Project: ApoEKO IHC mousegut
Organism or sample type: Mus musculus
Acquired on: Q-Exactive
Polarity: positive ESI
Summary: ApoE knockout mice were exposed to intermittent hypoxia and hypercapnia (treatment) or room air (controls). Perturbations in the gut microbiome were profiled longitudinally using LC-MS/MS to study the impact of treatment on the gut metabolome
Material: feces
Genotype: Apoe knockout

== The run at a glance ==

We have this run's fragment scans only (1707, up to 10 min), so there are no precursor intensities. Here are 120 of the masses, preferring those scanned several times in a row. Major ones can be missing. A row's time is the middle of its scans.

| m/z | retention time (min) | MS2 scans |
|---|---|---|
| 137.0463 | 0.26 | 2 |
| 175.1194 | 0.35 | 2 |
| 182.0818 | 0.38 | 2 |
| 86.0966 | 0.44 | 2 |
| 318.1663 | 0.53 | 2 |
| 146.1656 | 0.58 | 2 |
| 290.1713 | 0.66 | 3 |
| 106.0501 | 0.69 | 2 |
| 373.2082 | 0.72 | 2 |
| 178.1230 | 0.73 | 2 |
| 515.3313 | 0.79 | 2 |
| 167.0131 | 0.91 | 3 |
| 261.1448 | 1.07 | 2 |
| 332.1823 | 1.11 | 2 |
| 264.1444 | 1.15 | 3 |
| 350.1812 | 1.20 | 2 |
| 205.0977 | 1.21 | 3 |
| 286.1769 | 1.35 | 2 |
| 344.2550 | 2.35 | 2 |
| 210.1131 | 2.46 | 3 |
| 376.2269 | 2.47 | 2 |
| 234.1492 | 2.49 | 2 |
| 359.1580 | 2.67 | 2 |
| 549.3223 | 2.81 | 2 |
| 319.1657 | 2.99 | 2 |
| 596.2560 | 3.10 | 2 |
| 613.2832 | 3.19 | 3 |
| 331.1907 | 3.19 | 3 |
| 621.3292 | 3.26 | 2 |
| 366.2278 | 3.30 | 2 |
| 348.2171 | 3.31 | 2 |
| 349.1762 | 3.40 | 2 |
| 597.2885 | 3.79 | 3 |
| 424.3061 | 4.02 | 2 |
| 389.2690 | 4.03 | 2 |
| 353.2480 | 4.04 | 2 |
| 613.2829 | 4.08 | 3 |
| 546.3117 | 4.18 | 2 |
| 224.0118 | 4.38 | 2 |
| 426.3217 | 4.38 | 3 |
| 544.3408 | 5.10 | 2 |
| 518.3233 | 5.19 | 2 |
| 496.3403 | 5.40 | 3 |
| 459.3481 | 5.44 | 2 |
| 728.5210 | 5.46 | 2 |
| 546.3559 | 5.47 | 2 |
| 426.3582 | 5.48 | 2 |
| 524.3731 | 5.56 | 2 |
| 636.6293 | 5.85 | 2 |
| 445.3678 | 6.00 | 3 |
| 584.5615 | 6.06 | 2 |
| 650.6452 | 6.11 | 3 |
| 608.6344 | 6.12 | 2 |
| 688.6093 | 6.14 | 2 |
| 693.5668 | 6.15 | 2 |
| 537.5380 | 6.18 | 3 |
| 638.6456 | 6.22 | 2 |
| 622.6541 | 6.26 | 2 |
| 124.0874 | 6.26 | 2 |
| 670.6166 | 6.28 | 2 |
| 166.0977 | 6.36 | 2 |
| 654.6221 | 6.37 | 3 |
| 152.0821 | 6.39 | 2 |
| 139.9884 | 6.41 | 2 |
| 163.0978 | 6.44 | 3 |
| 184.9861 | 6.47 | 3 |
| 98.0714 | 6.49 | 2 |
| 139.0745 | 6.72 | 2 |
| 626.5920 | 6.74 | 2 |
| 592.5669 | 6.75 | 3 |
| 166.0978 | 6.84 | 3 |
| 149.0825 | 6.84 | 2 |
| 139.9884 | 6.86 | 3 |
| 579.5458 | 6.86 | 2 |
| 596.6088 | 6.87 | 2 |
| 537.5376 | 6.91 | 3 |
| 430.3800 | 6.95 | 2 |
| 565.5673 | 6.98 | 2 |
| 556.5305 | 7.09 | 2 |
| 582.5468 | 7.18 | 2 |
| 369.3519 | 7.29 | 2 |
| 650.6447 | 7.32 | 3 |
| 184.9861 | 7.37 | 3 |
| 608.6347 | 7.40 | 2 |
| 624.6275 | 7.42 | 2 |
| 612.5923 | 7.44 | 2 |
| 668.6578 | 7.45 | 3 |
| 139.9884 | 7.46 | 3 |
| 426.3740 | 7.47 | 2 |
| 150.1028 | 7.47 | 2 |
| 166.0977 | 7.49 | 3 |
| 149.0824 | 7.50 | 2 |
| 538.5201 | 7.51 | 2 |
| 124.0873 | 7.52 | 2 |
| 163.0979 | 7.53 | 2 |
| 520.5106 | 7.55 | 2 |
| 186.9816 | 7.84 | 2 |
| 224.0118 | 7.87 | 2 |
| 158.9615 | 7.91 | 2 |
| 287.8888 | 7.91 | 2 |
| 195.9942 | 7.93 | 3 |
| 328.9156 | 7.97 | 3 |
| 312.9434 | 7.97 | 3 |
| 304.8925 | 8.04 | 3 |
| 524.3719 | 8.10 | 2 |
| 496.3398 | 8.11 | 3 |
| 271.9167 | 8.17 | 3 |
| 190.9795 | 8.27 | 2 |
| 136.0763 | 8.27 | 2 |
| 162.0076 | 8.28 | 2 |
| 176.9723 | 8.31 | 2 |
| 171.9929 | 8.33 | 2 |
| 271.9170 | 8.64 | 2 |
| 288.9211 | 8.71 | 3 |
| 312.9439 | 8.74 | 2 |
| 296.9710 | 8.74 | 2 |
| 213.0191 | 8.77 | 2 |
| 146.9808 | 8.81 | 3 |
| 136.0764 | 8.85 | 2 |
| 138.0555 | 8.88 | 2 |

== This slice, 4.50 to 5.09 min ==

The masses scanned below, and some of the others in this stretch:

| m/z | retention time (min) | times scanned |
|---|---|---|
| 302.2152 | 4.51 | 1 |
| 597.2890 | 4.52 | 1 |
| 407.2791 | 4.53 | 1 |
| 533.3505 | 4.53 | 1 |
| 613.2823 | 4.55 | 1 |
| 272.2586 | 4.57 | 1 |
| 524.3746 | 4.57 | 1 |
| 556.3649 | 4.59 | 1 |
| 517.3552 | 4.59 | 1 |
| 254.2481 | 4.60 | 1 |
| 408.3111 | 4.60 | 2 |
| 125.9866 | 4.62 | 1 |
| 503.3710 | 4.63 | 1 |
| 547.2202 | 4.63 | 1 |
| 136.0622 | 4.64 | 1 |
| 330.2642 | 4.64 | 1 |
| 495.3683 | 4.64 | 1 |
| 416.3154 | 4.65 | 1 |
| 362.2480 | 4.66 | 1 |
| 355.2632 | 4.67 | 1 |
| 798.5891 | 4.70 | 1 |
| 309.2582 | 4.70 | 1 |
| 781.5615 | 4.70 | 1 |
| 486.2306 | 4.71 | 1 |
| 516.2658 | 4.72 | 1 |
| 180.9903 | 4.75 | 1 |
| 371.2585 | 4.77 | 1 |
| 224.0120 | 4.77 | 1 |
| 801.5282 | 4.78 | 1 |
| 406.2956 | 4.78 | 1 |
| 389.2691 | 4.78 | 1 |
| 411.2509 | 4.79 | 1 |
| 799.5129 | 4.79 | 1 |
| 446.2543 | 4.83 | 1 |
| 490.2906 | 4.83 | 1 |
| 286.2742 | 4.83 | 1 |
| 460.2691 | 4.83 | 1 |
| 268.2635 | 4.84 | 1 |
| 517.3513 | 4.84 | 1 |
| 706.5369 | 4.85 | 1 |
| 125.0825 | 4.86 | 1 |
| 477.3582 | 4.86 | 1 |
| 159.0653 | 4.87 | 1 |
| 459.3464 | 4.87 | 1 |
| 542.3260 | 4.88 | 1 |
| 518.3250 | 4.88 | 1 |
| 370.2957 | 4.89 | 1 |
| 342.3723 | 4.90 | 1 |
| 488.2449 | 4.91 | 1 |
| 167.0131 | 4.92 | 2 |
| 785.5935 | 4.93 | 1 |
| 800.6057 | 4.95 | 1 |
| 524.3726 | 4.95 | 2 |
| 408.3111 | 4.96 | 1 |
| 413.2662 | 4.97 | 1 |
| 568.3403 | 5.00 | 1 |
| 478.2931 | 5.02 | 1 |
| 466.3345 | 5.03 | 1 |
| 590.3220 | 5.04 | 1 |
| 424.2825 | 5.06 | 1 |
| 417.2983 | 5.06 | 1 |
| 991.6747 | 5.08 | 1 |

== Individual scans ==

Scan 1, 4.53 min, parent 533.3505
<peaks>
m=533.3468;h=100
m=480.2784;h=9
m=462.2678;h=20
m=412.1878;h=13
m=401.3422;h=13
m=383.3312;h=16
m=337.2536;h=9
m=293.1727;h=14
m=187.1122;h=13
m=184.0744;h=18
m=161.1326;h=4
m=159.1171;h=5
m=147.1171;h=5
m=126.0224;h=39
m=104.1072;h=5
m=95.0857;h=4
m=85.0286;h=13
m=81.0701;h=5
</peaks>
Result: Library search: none. No formula scored well. By mass alone: 161.1326 C12H17+, 159.1171 C12H15+, 147.1171 C11H15+, 104.1072 C5H14NO+, 95.0857 C7H11+, 85.0286 C4H5O2+, 81.0701 C6H9+.

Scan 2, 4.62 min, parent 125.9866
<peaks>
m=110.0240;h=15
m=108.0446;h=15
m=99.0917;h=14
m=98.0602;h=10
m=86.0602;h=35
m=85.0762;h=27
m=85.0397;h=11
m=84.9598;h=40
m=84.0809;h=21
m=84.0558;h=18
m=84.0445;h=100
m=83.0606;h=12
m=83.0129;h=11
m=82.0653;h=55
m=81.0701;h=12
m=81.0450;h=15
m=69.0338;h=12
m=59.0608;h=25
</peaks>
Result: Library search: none. No formula scored well.

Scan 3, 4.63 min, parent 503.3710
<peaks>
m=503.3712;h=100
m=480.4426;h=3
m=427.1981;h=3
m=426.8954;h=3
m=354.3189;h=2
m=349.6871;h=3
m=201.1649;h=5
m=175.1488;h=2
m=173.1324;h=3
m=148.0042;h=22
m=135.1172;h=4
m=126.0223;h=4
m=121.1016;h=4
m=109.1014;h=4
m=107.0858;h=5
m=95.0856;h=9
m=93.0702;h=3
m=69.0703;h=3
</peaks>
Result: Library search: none. No formula scored well. By mass alone: 173.1324 C13H17+, 135.1172 C10H15+, 121.1016 C9H13+, 109.1014 C8H13+, 107.0858 C8H11+, 95.0856 C7H11+, 93.0702 C7H9+, 69.0703 C5H9+.

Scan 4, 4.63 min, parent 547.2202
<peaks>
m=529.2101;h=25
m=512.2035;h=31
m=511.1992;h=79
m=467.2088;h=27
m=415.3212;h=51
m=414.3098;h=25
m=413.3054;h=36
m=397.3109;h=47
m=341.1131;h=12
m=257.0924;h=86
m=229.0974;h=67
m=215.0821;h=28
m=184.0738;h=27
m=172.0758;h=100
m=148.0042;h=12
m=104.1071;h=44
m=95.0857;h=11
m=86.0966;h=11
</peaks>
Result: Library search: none. No formula scored well. Precursor loses H2O to 529.2101, 2 H2O to 511.1992. By mass alone: 104.1071 C5H14NO+, 95.0857 C7H11+, 86.0966 C5H12N+.

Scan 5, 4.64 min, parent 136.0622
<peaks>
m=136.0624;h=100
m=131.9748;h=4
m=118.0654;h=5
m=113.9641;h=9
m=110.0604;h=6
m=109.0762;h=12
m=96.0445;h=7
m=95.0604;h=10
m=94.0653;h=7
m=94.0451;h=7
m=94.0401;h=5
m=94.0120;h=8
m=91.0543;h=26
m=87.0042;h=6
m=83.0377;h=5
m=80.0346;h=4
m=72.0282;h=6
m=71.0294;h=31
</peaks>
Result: Ion formula probably C5H6N5+.

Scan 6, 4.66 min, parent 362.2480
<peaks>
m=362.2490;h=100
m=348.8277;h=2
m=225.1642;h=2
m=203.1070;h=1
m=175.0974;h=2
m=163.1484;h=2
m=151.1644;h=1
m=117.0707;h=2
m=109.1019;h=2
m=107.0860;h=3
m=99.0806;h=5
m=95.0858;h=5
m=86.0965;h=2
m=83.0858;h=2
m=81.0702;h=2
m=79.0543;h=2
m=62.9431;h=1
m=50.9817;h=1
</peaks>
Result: Ion formula probably C25H32NO+. Estimated probability 0.59.
Annotated peaks:
  79.0543 C6H7+
  81.0702 C6H9+
  83.0858 C6H11+
  86.0965 C5H12N+
  95.0858 C7H11+
  99.0806 C6H11O+
  107.0860 C8H11+
  109.1019 C8H13+
  117.0707 C9H9+
  163.1484 C12H19+
  225.1642 C17H21+
  362.2490 precursor
Possible structures for C25H31NO [M+H]+ (probability):
  Cc1cc2oc3ccccc3c2cc1N1C(C)C(C)(C)CC12CCCCC2: 0.04
  Cc1cc2oc3ccccc3c2cc1N1C(C)C2(CCCCC2)CC1(C)C: 0.03
  3-(2-hexyloxan-2-yl)-1-phenylindole, CCCCCCC1(c2cn(-c3ccccc3)c3ccccc23)CCCCO1: 0.03
  something else: 0.90

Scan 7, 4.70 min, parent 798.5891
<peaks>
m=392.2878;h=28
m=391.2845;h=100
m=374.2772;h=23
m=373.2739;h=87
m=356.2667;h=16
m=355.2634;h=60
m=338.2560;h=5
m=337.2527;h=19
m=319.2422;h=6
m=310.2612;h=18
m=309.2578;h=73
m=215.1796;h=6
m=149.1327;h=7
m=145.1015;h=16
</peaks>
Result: Likely 12-Ketolithocholic acid, CC(CCC(=O)O)C1CCC2C3CCC4CC(O)CCC4(C)C3CC(=O)C12C or a close isomer (C24H38O4, [2M+NH4]+). Estimated probability 0.77. Likely class: Steroids and steroid derivatives. Another ion of the same compound would help confirm this.
Annotated peaks:
  145.1015 C11H13+
  149.1327 C11H17+
  215.1796 C16H23+
  309.2578 C23H33+
  319.2422 C24H31+
  337.2527 C24H33O+
  355.2634 C24H35O2+
  373.2739 C24H37O3+
  391.2845 C24H39O4+

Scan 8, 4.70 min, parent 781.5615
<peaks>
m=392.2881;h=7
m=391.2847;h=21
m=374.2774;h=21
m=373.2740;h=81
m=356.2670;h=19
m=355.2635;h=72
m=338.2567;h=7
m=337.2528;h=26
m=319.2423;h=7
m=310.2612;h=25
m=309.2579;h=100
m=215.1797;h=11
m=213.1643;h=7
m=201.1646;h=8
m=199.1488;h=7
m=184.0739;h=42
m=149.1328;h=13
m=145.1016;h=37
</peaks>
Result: Appears at about the same time as scan 7, and the two masses fit one molecule, C24H38O4, as [2M+NH4]+ there and [2M+H]+ here. Tentative: 12-Ketolithocholic acid (C24H38O4, [2M+H]+), CC(CCC(=O)O)C1CCC2C3CCC4CC(O)CCC4(C)C3CC(=O)C12C, or a close isomer. (Lipids and lipid-like molecules / Steroids and steroid derivatives).
Annotated peaks:
  149.1328 C11H17+
  199.1488 C15H19+
  201.1646 C15H21+
  213.1643 C16H21+
  215.1797 C16H23+
  309.2579 C23H33+
  319.2423 C24H31+
  337.2528 C24H33O+
  355.2635 C24H35O2+
  373.2740 C24H37O3+
  391.2847 C24H39O4+

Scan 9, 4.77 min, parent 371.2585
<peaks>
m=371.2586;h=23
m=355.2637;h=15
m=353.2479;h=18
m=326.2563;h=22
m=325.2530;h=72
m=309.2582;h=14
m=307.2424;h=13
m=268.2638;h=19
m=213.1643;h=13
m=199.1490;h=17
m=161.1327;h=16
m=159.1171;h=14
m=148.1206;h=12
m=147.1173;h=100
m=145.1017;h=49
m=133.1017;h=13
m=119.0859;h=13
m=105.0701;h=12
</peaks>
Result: Composition C24H35O3+; not identified further. Estimated probability 1.00. Likely class: Steroids and steroid derivatives.
Annotated peaks:
  105.0701 C8H9+
  119.0859 C9H11+
  133.1017 C10H13+
  145.1017 C11H13+
  147.1173 C11H15+
  159.1171 C12H15+
  161.1327 C12H17+
  199.1490 C15H19+
  213.1643 C16H21+
  307.2424 C23H31+
  309.2582 C23H33+
  325.2530 C23H33O+
  353.2479 C24H33O2+
  371.2586 precursor

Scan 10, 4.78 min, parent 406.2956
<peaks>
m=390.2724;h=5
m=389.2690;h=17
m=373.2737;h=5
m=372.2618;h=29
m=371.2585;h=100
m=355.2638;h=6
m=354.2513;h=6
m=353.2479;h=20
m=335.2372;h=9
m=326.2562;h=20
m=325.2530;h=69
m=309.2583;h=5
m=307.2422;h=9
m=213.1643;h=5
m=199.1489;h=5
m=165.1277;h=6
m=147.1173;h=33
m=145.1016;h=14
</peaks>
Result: Composition C24H40NO4+; not identified further. Estimated probability 1.00. Likely class: Steroids and steroid derivatives.
Annotated peaks:
  145.1016 C11H13+
  147.1173 C11H15+
  165.1277 C11H17O+
  199.1489 C15H19+
  213.1643 C16H21+
  307.2422 C23H31+
  309.2583 C23H33+
  325.2530 C23H33O+
  335.2372 C24H31O+
  353.2479 C24H33O2+
  371.2585 C24H35O3+
  389.2690 C24H37O4+

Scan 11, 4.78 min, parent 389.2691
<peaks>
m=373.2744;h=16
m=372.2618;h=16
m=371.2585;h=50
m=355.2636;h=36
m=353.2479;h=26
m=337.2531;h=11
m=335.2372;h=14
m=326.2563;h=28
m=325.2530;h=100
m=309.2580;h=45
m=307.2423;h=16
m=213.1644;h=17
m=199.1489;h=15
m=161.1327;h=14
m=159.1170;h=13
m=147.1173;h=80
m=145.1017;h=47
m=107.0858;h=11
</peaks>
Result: Level 3: related to the [M+H-H2O]+ ion of 12-Ketolithocholic acid, CC(CCC(=O)O)C1CCC2C3CCC4CC(O)CCC4(C)C3CC(=O)C12C, with +O (+15.9949 Da). Ion formula C24H37O4+. The link is tentative.
Annotated peaks:
  107.0858 C8H11+
  145.1017 C11H13+
  147.1173 C11H15+
  159.1170 C12H15+
  161.1327 C12H17+
  199.1489 C15H19+
  213.1644 C16H21+
  309.2580 C23H33+
  325.2530 C23H33O+
  335.2372 C24H31O+
  353.2479 C24H33O2+
  371.2585 C24H35O3+

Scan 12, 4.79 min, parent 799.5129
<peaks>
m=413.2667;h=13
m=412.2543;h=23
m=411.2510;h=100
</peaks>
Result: Composition C48H72NaO8+; not identified further. Estimated probability 0.99. Likely class: Steroids and steroid derivatives.
Annotated peaks:
  411.2510 C24H36NaO4+
  413.2667 C24H38NaO4+

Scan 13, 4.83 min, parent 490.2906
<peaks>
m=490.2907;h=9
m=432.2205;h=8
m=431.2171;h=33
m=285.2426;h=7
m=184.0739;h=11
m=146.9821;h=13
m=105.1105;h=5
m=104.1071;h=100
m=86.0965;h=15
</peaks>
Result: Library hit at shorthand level: LPC 14:0 | C22H46NO7P | [M+Na]+. Class: lysophosphatidylcholine.
Annotated peaks:
  86.0965 C5H12N+
  104.1071 C5H14NO+
  146.9821 C2H5NaO4P+
  285.2426 C17H33O3+
  431.2171 C19H37NaO7P+
  490.2907 precursor

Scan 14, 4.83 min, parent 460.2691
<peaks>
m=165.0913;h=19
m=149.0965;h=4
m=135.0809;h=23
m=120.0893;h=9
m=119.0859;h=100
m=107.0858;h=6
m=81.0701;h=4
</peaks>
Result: Ion C26H38NO6+, likely [M+NH4]+ of C26H34O6; structure open. This scan alone may not settle the call. Estimated probability 0.71.
Annotated peaks:
  81.0701 C6H9+
  107.0858 C8H11+
  119.0859 C9H11+
  135.0809 C9H11O+
  149.0965 C10H13O+
  165.0913 C10H13O2+

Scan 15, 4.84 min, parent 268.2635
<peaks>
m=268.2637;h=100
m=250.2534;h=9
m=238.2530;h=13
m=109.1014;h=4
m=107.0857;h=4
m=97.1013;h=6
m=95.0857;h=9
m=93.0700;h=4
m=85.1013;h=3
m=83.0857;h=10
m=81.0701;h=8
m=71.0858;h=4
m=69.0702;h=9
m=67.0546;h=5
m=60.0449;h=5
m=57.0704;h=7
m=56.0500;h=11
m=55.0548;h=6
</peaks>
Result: Composition C17H34NO+; not identified further. Estimated probability 1.00.
Annotated peaks:
  55.0548 C4H7+
  56.0500 C3H6N+
  57.0704 C4H9+
  60.0449 C2H6NO+
  67.0546 C5H7+
  69.0702 C5H9+
  71.0858 C5H11+
  81.0701 C6H9+
  83.0857 C6H11+
  85.1013 C6H13+
  93.0700 C7H9+
  95.0857 C7H11+
  97.1013 C7H13+
  107.0857 C8H11+
  109.1014 C8H13+
  238.2530 C16H32N+
  250.2534 C17H32N+
  268.2637 precursor

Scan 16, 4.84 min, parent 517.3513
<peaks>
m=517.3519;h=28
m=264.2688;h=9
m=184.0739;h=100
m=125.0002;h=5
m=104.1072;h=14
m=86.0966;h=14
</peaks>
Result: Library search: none. No formula scored well. By mass alone: 104.1072 C5H14NO+, 86.0966 C5H12N+.

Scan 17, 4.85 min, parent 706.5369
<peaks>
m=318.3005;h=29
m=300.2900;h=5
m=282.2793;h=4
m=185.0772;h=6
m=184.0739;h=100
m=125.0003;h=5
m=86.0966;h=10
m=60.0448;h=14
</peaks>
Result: Lipid: PC 30:0 (C38H76NO8P, [M+H]+).
Annotated peaks:
  60.0448 C2H6NO+
  86.0966 C5H12N+
  125.0003 C2H6O4P+
  184.0739 C5H15NO4P+
  282.2793 C18H36NO+
  300.2900 C18H38NO2+
  318.3005 C18H40NO3+

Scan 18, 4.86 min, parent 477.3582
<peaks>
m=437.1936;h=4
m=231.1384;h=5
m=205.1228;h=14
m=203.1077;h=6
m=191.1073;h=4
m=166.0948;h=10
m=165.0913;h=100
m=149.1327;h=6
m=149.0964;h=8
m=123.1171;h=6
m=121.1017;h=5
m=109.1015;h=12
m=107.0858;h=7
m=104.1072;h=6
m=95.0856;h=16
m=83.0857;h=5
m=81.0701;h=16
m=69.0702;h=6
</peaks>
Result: Ion C29H49O5+, likely [M+H]+ of C29H48O5; structure open. Estimated probability 0.86. Likely class: Prenol lipids.
Annotated peaks:
  69.0702 C5H9+
  81.0701 C6H9+
  83.0857 C6H11+
  95.0856 C7H11+
  107.0858 C8H11+
  109.1015 C8H13+
  121.1017 C9H13+
  123.1171 C9H15+
  149.0964 C10H13O+
  149.1327 C11H17+
  165.0913 C10H13O2+
  191.1073 C12H15O2+
  203.1077 C13H15O2+
  205.1228 C13H17O2+
  231.1384 C15H19O2+

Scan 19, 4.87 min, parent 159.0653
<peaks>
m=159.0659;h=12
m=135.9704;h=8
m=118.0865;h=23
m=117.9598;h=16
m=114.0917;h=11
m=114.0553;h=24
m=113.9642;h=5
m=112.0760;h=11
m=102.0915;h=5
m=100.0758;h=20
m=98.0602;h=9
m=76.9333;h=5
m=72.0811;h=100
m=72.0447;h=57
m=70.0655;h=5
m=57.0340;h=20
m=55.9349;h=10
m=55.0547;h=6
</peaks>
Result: Ion C7H11O4+, likely [M+H]+ of C7H10O4; structure open. Some main peaks are unassigned, so the spectrum may be mixed.

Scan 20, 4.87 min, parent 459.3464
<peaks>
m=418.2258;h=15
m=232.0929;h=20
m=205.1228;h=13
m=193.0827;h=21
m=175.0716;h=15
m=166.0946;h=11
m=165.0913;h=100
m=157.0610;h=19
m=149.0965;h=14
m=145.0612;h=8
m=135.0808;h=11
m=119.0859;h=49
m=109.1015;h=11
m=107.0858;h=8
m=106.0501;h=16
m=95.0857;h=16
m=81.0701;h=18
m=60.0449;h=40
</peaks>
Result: Ion formula probably C29H47O4+. Estimated probability 0.54. Likely class: Prenol lipids.
Annotated peaks:
  81.0701 C6H9+
  95.0857 C7H11+
  107.0858 C8H11+
  109.1015 C8H13+
  119.0859 C9H11+
  135.0808 C9H11O+
  149.0965 C10H13O+
  165.0913 C10H13O2+
  205.1228 C13H17O2+

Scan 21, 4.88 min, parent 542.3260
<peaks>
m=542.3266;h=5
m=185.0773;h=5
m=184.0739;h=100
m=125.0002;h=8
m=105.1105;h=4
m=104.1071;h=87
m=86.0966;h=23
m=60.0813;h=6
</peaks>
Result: lysophosphatidylcholine; LPC 20:5; C28H48NO7P; [M+H]+. Double-bond position and branching are not determined.
Annotated peaks:
  60.0813 C3H10N+
  86.0966 C5H12N+
  104.1071 C5H14NO+
  125.0002 C2H6O4P+
  184.0739 C5H15NO4P+
  542.3266 precursor

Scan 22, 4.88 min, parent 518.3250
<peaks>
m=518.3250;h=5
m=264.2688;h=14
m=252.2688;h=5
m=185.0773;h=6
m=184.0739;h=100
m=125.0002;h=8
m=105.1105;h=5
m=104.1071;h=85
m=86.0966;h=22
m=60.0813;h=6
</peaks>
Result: Level 3: LPC 18:3 | C26H48NO7P | [M+H]+. Double-bond position and branching are not determined.
Annotated peaks:
  60.0813 C3H10N+
  86.0966 C5H12N+
  104.1071 C5H14NO+
  125.0002 C2H6O4P+
  184.0739 C5H15NO4P+
  252.2688 C17H34N+
  264.2688 C18H34N+
  518.3250 precursor

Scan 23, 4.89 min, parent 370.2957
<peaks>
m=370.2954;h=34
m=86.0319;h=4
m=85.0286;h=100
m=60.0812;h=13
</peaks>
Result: Fragments are those of a acylcarnitine. Mass fits CAR 14:1, C21H39NO4, as [M+H]+.
Annotated peaks:
  60.0812 C3H10N+
  85.0286 C4H5O2+
  370.2954 precursor

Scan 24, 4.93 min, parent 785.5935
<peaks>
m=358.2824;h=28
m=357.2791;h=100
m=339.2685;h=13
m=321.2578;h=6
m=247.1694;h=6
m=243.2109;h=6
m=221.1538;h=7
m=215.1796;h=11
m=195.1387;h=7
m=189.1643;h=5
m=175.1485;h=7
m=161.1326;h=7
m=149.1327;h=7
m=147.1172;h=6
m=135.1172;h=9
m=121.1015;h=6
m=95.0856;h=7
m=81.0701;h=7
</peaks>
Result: Composition C48H81O8+; not identified further. Estimated probability 1.00. Likely class: Steroids and steroid derivatives.
Annotated peaks:
  81.0701 C6H9+
  95.0856 C7H11+
  121.1015 C9H13+
  135.1172 C10H15+
  147.1172 C11H15+
  149.1327 C11H17+
  161.1326 C12H17+
  175.1485 C13H19+
  189.1643 C14H21+
  195.1387 C12H19O2+
  215.1796 C16H23+
  221.1538 C14H21O2+
  243.2109 C18H27+
  247.1694 C16H23O2+
  321.2578 C24H33+
  339.2685 C24H35O+
  357.2791 C24H37O2+

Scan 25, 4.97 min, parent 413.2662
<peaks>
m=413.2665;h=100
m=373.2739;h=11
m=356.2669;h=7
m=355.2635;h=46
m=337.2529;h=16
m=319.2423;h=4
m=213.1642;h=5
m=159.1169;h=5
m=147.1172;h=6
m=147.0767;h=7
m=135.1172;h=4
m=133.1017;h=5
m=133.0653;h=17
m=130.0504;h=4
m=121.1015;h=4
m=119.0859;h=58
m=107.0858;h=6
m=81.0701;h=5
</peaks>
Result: Composition C24H38NaO4+; not identified further. Estimated probability 0.99. Likely class: Steroids and steroid derivatives.
Annotated peaks:
  81.0701 C6H9+
  107.0858 C8H11+
  119.0859 C9H11+
  121.1015 C9H13+
  133.0653 C9H9O+
  133.1017 C10H13+
  135.1172 C10H15+
  147.1172 C11H15+
  159.1169 C12H15+
  213.1642 C16H21+
  319.2423 C24H31+
  337.2529 C24H33O+
  355.2635 C24H35O2+
  373.2739 C24H37O3+
  413.2665 precursor

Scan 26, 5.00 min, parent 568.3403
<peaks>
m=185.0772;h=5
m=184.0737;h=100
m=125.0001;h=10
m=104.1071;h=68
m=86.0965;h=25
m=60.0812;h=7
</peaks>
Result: Level 3: LPC 22:6 | C30H50NO7P | [M+H]+.
Annotated peaks:
  60.0812 C3H10N+
  86.0965 C5H12N+
  104.1071 C5H14NO+
  125.0001 C2H6O4P+
  184.0737 C5H15NO4P+

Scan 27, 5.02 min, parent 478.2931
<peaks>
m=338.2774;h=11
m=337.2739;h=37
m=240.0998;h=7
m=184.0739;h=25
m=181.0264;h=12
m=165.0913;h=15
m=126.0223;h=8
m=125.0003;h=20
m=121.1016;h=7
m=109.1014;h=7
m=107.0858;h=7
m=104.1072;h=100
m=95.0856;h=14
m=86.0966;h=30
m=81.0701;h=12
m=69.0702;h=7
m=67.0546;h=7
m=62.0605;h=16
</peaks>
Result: Composition C23H45NO7P+; not identified further. Estimated probability 1.00. Likely class: Glycerophospholipids.
Annotated peaks:
  62.0605 C2H8NO+
  67.0546 C5H7+
  69.0702 C5H9+
  81.0701 C6H9+
  86.0966 C5H12N+
  95.0856 C7H11+
  104.1072 C5H14NO+
  107.0858 C8H11+
  109.1014 C8H13+
  121.1016 C9H13+
  125.0003 C2H6O4P+
  165.0913 C10H13O2+
  181.0264 C5H10O5P+
  184.0739 C5H15NO4P+
  240.0998 C8H19NO5P+
  337.2739 C21H37O3+

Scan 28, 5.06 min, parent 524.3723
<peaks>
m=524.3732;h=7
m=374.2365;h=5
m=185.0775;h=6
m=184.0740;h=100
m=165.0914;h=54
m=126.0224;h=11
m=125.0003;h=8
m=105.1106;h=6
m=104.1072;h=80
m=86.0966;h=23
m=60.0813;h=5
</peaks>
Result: Level 3: LPC 18:0 | C26H54NO7P | [M+H]+.
Annotated peaks:
  60.0813 C3H10N+
  86.0966 C5H12N+
  104.1072 C5H14NO+
  125.0003 C2H6O4P+
  165.0914 C10H13O2+
  184.0740 C5H15NO4P+
  524.3732 precursor

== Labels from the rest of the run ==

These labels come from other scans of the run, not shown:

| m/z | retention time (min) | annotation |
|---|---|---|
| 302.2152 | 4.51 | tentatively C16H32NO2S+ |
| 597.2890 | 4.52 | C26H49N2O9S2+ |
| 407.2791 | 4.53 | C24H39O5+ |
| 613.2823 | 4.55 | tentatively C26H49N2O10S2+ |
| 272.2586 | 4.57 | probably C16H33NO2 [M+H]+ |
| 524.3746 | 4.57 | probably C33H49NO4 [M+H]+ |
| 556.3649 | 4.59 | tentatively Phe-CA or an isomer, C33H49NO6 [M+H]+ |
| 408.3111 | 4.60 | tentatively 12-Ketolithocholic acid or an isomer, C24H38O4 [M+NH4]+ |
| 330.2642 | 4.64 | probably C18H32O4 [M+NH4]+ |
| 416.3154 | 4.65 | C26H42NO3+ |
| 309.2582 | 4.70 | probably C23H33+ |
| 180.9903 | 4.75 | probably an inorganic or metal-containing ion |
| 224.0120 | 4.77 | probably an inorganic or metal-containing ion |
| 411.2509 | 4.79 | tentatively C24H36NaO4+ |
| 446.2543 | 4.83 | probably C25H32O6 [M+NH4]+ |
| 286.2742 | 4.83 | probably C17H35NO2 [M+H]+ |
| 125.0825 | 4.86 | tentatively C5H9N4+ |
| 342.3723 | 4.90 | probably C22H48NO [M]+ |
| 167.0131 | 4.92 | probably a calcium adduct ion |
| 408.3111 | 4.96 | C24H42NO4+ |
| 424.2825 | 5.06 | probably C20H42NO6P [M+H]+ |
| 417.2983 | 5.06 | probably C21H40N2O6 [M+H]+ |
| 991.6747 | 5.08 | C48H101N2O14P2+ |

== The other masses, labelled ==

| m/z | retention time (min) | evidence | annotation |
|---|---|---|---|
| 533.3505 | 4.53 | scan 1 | unknown |
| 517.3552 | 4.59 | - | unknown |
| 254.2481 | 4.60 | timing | probably [M+H-H2O]+ of the molecule that gives 272.2586 (C16H33NO2) |
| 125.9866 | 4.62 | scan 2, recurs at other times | unknown (perhaps background, or a peak's tail) |
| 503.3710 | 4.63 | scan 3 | unknown |
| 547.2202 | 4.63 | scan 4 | unknown |
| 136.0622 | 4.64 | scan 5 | tentatively C5H6N5+ |
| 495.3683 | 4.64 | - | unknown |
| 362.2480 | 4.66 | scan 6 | tentatively C25H32NO+ |
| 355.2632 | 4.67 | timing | probably [M+H-2H2O]+ of the molecule that gives 798.5891 (likely 12-Ketolithocholic acid or an isomer) |
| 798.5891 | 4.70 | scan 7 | likely 12-Ketolithocholic acid or an isomer, C24H38O4 [2M+NH4]+ |
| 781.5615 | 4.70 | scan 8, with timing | probably [2M+H]+ of the molecule that gives 798.5891 (likely 12-Ketolithocholic acid or an isomer) |
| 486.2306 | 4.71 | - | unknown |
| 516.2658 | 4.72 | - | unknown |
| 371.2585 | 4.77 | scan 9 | C24H35O3+ |
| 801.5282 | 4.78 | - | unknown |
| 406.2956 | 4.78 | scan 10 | C24H40NO4+ |
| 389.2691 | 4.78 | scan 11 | C24H37O4+ |
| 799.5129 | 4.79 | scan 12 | C48H72NaO8+ |
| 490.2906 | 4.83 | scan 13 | putatively LPC 14:0, C22H46NO7P [M+Na]+ |
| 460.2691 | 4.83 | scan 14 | probably C26H34O6 [M+NH4]+ |
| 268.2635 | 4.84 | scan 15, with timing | probably [M+H-H2O]+ of the molecule that gives 286.2742 (C17H35NO2) |
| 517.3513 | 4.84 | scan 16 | unknown |
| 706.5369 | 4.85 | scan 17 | PC 30:0, C38H76NO8P [M+H]+ |
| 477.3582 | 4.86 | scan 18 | probably C29H48O5 [M+H]+ |
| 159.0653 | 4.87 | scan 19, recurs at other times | probably C7H10O4 [M+H]+ (the spectrum may be mixed) (perhaps background, or a peak's tail) |
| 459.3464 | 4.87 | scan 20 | tentatively C29H47O4+ |
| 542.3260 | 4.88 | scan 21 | LPC 20:5, C28H48NO7P [M+H]+ |
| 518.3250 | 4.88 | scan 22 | LPC 18:3, C26H48NO7P [M+H]+ |
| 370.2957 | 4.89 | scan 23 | CAR 14:1, C21H39NO4 [M+H]+ |
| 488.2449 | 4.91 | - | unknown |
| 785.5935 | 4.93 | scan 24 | C48H81O8+ |
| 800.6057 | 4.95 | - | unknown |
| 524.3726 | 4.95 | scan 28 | LPC 18:0, C26H54NO7P [M+H]+ |
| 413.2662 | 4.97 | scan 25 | C24H38NaO4+ |
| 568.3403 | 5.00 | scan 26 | LPC 22:6, C30H50NO7P [M+H]+ |
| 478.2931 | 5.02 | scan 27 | C23H45NO7P+ |
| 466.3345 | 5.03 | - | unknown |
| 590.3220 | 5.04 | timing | probably [M+Na]+ of the molecule that gives 568.3403 (LPC 22:6) |

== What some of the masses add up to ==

- At 4.57 min, 2 masses probably come from one molecule, C16H33NO2: 272.2586 [M+H]+ and 254.2481 [M+H-H2O]+.
- At 4.70 min, 3 masses probably come from one molecule, likely 12-Ketolithocholic acid or an isomer (C24H38O4): 798.5891 [2M+NH4]+, 355.2632 [M+H-2H2O]+ and 781.5615 [2M+H]+.
- At 4.83 min, 2 masses probably come from one molecule, C17H35NO2: 286.2742 [M+H]+ and 268.2635 [M+H-H2O]+.
- At 5.00 min, 2 masses probably come from one molecule, LPC 22:6 (C30H50NO7P): 568.3403 [M+H]+ and 590.3220 [M+Na]+.